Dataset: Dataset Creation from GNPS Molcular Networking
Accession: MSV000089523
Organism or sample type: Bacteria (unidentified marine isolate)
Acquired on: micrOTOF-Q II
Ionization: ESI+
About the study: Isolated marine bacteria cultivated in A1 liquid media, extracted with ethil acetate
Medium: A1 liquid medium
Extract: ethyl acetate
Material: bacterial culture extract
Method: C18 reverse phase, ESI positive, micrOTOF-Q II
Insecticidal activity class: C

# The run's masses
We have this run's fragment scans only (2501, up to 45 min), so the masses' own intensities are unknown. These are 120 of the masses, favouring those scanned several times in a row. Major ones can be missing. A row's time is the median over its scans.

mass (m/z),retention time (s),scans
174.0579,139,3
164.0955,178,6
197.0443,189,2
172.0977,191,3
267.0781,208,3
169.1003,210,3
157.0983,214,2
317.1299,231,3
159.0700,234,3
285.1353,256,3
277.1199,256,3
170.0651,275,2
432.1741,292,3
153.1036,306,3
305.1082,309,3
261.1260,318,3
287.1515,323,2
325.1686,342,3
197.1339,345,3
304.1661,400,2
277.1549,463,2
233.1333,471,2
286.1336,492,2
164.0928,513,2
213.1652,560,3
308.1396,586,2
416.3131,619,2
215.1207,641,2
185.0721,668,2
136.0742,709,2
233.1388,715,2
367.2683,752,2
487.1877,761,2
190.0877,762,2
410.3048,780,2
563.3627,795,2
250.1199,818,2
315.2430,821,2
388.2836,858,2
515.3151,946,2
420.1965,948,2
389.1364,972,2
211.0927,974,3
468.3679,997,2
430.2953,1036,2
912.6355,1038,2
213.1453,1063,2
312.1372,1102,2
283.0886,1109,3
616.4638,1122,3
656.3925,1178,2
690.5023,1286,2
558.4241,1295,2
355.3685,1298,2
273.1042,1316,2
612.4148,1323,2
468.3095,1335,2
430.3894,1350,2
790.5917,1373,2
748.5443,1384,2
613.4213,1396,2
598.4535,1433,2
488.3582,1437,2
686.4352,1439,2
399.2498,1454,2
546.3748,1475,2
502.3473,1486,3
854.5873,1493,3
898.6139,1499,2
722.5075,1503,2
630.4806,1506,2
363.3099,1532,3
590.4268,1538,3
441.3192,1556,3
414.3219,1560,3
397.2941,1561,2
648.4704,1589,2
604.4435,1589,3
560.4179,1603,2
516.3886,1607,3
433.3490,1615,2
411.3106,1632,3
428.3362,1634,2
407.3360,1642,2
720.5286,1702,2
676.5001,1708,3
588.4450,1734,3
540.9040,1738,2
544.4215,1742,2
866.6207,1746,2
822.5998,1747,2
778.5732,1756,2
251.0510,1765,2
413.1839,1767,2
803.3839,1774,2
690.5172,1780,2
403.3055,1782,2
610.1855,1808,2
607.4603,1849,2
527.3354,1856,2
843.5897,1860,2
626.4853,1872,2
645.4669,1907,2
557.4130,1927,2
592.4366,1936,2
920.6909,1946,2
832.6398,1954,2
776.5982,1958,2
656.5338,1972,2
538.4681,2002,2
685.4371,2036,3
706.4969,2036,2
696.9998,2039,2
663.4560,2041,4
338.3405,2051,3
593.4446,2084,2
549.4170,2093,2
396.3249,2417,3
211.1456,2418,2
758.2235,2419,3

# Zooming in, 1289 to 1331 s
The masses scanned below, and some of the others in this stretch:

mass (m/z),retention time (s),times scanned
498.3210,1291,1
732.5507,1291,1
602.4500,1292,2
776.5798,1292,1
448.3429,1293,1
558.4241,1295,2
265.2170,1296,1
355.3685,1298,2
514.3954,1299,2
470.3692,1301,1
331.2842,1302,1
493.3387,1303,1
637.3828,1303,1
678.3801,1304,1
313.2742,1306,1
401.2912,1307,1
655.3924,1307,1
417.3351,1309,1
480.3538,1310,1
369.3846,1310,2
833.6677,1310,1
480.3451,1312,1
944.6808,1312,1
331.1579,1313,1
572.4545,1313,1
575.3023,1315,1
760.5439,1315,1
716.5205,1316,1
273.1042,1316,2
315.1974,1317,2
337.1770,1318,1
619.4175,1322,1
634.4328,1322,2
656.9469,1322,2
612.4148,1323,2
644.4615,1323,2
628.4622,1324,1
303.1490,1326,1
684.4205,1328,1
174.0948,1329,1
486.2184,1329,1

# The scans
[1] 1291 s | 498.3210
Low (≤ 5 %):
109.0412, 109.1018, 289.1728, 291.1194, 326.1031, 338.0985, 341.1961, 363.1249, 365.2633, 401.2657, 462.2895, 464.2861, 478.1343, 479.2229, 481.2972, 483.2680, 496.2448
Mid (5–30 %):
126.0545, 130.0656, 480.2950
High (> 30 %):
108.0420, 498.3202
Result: Small ions: 109.1018 C8H13+. Ranked ion formulas (unconfirmed): C30H44NO5+ 0.48.

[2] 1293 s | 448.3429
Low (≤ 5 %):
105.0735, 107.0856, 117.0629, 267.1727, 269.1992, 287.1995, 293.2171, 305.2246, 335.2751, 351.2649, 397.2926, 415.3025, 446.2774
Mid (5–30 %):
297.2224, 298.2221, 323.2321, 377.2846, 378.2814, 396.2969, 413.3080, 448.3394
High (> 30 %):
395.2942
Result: Peaks explained: 395.2942 C27H39O2+, 378.2814 C26H36NO+, 377.2846 C27H37O+. Best ion formula, uncertain: C27H46NO4+.

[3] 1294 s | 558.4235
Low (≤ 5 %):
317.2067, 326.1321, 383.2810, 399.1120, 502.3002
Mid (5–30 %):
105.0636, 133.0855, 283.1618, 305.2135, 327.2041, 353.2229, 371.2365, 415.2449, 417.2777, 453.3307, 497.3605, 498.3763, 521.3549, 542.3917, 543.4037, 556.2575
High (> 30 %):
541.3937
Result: Mass differences fit NH3 to 541.3937. Small ions: 105.0636 C3H9N2O2+. Ranked ion formulas (unconfirmed): C33H56N3O4+ 0.43; C28H56N5O6+ 0.35.

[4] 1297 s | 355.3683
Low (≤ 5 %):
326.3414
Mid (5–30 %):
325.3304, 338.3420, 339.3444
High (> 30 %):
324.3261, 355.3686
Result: Ion C22H47N2O+, likely [M+H]+ of C22H46N2O; structure open.

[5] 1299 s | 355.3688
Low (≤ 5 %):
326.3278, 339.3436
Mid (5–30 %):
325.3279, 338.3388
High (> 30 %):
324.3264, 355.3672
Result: Ion C22H47N2O+, likely [M+H]+ of C22H46N2O; structure open.

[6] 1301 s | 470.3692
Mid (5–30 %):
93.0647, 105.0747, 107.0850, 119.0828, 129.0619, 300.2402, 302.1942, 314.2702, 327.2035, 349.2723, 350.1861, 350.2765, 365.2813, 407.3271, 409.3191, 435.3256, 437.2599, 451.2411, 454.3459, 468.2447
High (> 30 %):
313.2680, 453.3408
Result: Mass differences fit NH3 to 453.3408. Ranked ion formulas (unconfirmed): C29H48N3O2+ 0.34.

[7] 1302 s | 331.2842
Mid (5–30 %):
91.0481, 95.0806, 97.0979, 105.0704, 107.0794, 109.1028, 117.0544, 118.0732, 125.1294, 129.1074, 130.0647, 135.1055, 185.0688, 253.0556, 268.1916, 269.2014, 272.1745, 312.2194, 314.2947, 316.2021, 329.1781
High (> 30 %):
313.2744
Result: Mass differences fit H2O to 313.2744. Best ion formula, uncertain: C19H39O4+.

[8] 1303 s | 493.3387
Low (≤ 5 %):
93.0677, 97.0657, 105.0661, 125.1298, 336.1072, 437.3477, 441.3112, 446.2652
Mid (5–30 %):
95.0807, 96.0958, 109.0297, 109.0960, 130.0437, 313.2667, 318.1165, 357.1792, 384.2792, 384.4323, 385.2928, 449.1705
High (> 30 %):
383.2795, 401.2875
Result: Ion C25H49O9+, likely [M+H]+ of C25H48O9; structure open. A better scan would help confirm this.
Structure candidates for C25H48O9 [M+H]+, most likely first:
  CCCCCCCCCCCCCCCC(=O)OCC1OC(OCC(O)CO)C(O)C(O)C1O, p=0.19
  CCCCCCCCCCCCCCCC(=O)OCC1OC(OC(CO)CO)C(O)C(O)C1O (in silico), p=0.03
  none of these, p=0.78

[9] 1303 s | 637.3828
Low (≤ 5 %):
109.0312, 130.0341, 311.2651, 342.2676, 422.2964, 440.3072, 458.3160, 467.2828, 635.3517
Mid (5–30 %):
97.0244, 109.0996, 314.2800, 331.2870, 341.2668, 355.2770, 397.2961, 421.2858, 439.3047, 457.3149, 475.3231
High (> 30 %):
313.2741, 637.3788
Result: Mass differences fit C6H10O5 to 475.3231, C6H12O6 to 457.3149, C12H20O10 to 313.2741. Best ion formula, uncertain: C31H57O13+.
Structure candidates for C31H56O13 [M+H]+, most likely first:
  COC(=O)CCCCCCCC=CCCCCCCCCOC1OC(CO)C(O)C(O)C1OC1OC(CO)C(O)C(O)C1O, p=0.18
  COC(=O)CCCCCCCC=CCCCCCCC(C)OC1OC(CO)C(O)C(O)C1OC1OC(CO)C(O)C(O)C1O, p=0.11
  CC(CCCCCCC1CC1CCCCCCCC(=O)O)OC1OC(CO)C(O)C(O)C1OC1OC(CO)C(O)C(O)C1O, p=0.03
  none of these, p=0.68

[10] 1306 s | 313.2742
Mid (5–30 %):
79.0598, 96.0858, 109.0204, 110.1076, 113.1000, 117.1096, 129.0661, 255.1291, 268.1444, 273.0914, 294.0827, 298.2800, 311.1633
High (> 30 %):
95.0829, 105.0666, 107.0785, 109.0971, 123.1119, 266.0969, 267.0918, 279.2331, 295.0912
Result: Best ion formula, uncertain: C19H37O3+. A better scan would help confirm this.

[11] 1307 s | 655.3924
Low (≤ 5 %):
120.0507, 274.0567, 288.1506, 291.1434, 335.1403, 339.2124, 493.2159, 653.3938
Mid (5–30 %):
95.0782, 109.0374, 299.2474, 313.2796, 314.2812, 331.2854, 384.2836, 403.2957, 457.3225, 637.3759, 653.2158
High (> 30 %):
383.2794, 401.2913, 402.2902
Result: Mass differences fit C12H20O10 to 331.2854. Best ion formula, uncertain: C31H59O14+.

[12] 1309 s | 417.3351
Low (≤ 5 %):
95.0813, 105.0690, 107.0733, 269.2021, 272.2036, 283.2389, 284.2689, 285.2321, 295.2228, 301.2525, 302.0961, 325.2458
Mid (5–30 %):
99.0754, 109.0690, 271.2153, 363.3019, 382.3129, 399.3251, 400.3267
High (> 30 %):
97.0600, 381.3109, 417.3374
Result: Mass differences fit H2O to 399.3251, 2 H2O to 381.3109, 3 H2O to 363.3019. Ion C27H45O3+, likely [M+H]+ of C27H44O3; structure open.

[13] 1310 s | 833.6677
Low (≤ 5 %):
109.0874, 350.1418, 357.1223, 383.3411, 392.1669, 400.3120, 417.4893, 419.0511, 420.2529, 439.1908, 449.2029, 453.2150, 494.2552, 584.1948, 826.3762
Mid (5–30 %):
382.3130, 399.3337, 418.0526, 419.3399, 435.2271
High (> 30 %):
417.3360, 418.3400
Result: Comes out with scan 12, and the two masses fit one molecule, C27H44O3, as [M+H]+ there and [2M+H]+ here. So this ion is probably C54H89O6+.

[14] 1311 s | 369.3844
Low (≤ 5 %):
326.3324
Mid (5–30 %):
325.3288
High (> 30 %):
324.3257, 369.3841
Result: Mass differences fit C2H7N to 324.3257. Likely Stearamidopropyl dimethylamine, CCCCCCCCCCCCCCCCCC(=O)NCCCN(C)C or a close isomer (C23H48N2O, [M+H]+). Class: Fatty Acyls.

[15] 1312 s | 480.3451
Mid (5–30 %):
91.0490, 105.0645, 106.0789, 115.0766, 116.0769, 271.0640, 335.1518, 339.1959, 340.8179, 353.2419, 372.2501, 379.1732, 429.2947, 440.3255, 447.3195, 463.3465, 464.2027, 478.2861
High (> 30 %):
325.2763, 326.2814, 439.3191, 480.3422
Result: Small ions: 115.0766 C6H11O2+. Ranked ion formulas (unconfirmed): C31H46NO3+ 0.14.

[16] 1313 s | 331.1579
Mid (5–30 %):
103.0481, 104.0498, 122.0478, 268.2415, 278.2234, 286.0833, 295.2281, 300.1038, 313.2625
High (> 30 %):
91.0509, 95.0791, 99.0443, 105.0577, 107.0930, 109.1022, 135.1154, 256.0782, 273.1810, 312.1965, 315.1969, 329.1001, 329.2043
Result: Small ions: 109.1022 C8H13+, 103.0481 C3H7N2O2+.

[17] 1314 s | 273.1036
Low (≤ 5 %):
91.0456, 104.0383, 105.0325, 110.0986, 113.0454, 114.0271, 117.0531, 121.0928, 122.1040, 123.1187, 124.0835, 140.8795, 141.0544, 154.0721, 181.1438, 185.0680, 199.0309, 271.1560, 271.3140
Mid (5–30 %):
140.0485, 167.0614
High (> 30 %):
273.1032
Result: Ion C18H13N2O+, likely [M+H]+ of C18H12N2O; structure open. A better scan would help confirm this.
Structure candidates for C18H12N2O [M+H]+, most likely first:
  phenyl(9H-pyrido[3,4-b]indol-1-yl)methanone, O=C(c1ccccc1)c1nccc2c1[nH]c1ccccc12, p=0.24
  none of these, p=0.76

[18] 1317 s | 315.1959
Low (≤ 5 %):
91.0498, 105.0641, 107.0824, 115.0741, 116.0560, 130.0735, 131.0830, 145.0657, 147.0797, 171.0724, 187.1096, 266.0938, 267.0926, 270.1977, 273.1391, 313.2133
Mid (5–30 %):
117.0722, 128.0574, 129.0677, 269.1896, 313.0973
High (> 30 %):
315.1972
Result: Mass differences fit CH2O2 to 269.1896. Ion C20H27O3+, likely [M+H]+ of C20H26O3; structure open.

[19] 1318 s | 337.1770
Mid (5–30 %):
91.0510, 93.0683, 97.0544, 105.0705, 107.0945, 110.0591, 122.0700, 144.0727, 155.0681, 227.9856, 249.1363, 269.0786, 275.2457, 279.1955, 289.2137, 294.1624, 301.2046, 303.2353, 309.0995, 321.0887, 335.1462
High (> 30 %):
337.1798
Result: Comes out with scan 18, and the two masses fit one molecule, C20H26O3, as [M+H]+ there and [M+Na]+ here. The ion is then C20H26NaO3+.

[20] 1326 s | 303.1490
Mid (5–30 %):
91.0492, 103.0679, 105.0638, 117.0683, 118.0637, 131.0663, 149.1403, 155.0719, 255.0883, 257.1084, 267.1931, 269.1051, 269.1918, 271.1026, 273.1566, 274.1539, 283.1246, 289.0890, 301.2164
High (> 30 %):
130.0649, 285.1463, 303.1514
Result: Small ions: 149.1403 C5H17N4O+, 105.0638 C3H9N2O2+.

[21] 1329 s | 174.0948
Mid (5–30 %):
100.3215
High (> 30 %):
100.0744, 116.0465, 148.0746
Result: Ion C8H16NOS+, likely [M+H]+ of C8H15NOS; structure open.

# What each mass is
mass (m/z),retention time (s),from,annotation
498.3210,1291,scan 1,unknown
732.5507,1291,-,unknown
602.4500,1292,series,"probably a PEG-type polymer or detergent, in a series 44.026 Da apart in neutral mass"
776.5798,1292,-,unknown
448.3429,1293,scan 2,tentatively C27H46NO4+
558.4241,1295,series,"probably a PEG-type polymer or detergent, in a series 44.026 Da apart in neutral mass"
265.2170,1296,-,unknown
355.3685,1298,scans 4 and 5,probably C22H46N2O [M+H]+
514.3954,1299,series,"probably a PEG-type polymer or detergent, in a series 44.026 Da apart in neutral mass"
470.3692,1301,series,"probably a PEG-type polymer or detergent, in a series 44.026 Da apart in neutral mass"
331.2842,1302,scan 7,tentatively C19H39O4+
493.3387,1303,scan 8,probably C25H48O9 [M+H]+
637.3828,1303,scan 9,tentatively C31H57O13+
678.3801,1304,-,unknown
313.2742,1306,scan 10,tentatively C19H37O3+
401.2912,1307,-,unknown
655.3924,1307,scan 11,tentatively C31H59O14+
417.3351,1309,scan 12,probably C27H44O3 [M+H]+
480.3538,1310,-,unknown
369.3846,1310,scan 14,"likely Stearamidopropyl dimethylamine or an isomer, C23H48N2O [M+H]+, usually a lab contaminant"
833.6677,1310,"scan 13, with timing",probably [2M+H]+ of the molecule that gives 417.3351 (C27H44O3)
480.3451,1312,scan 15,unknown
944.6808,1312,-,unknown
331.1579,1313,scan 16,unknown
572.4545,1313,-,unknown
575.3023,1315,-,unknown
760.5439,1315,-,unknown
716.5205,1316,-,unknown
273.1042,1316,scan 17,probably C18H12N2O [M+H]+
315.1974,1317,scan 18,probably C20H26O3 [M+H]+
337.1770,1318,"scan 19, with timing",probably [M+Na]+ of the molecule that gives 315.1974 (C20H26O3)
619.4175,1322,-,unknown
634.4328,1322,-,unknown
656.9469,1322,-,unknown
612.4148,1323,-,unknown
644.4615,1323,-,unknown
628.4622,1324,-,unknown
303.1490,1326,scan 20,unknown
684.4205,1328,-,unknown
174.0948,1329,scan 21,probably C8H15NOS [M+H]+
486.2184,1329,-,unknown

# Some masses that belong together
- At 1309 s, 2 masses probably come from one molecule, C27H44O3: 417.3351 [M+H]+ and 833.6677 [2M+H]+.
- At 1317 s, 2 masses probably come from one molecule, C20H26O3: 315.1974 [M+H]+ and 337.1770 [M+Na]+.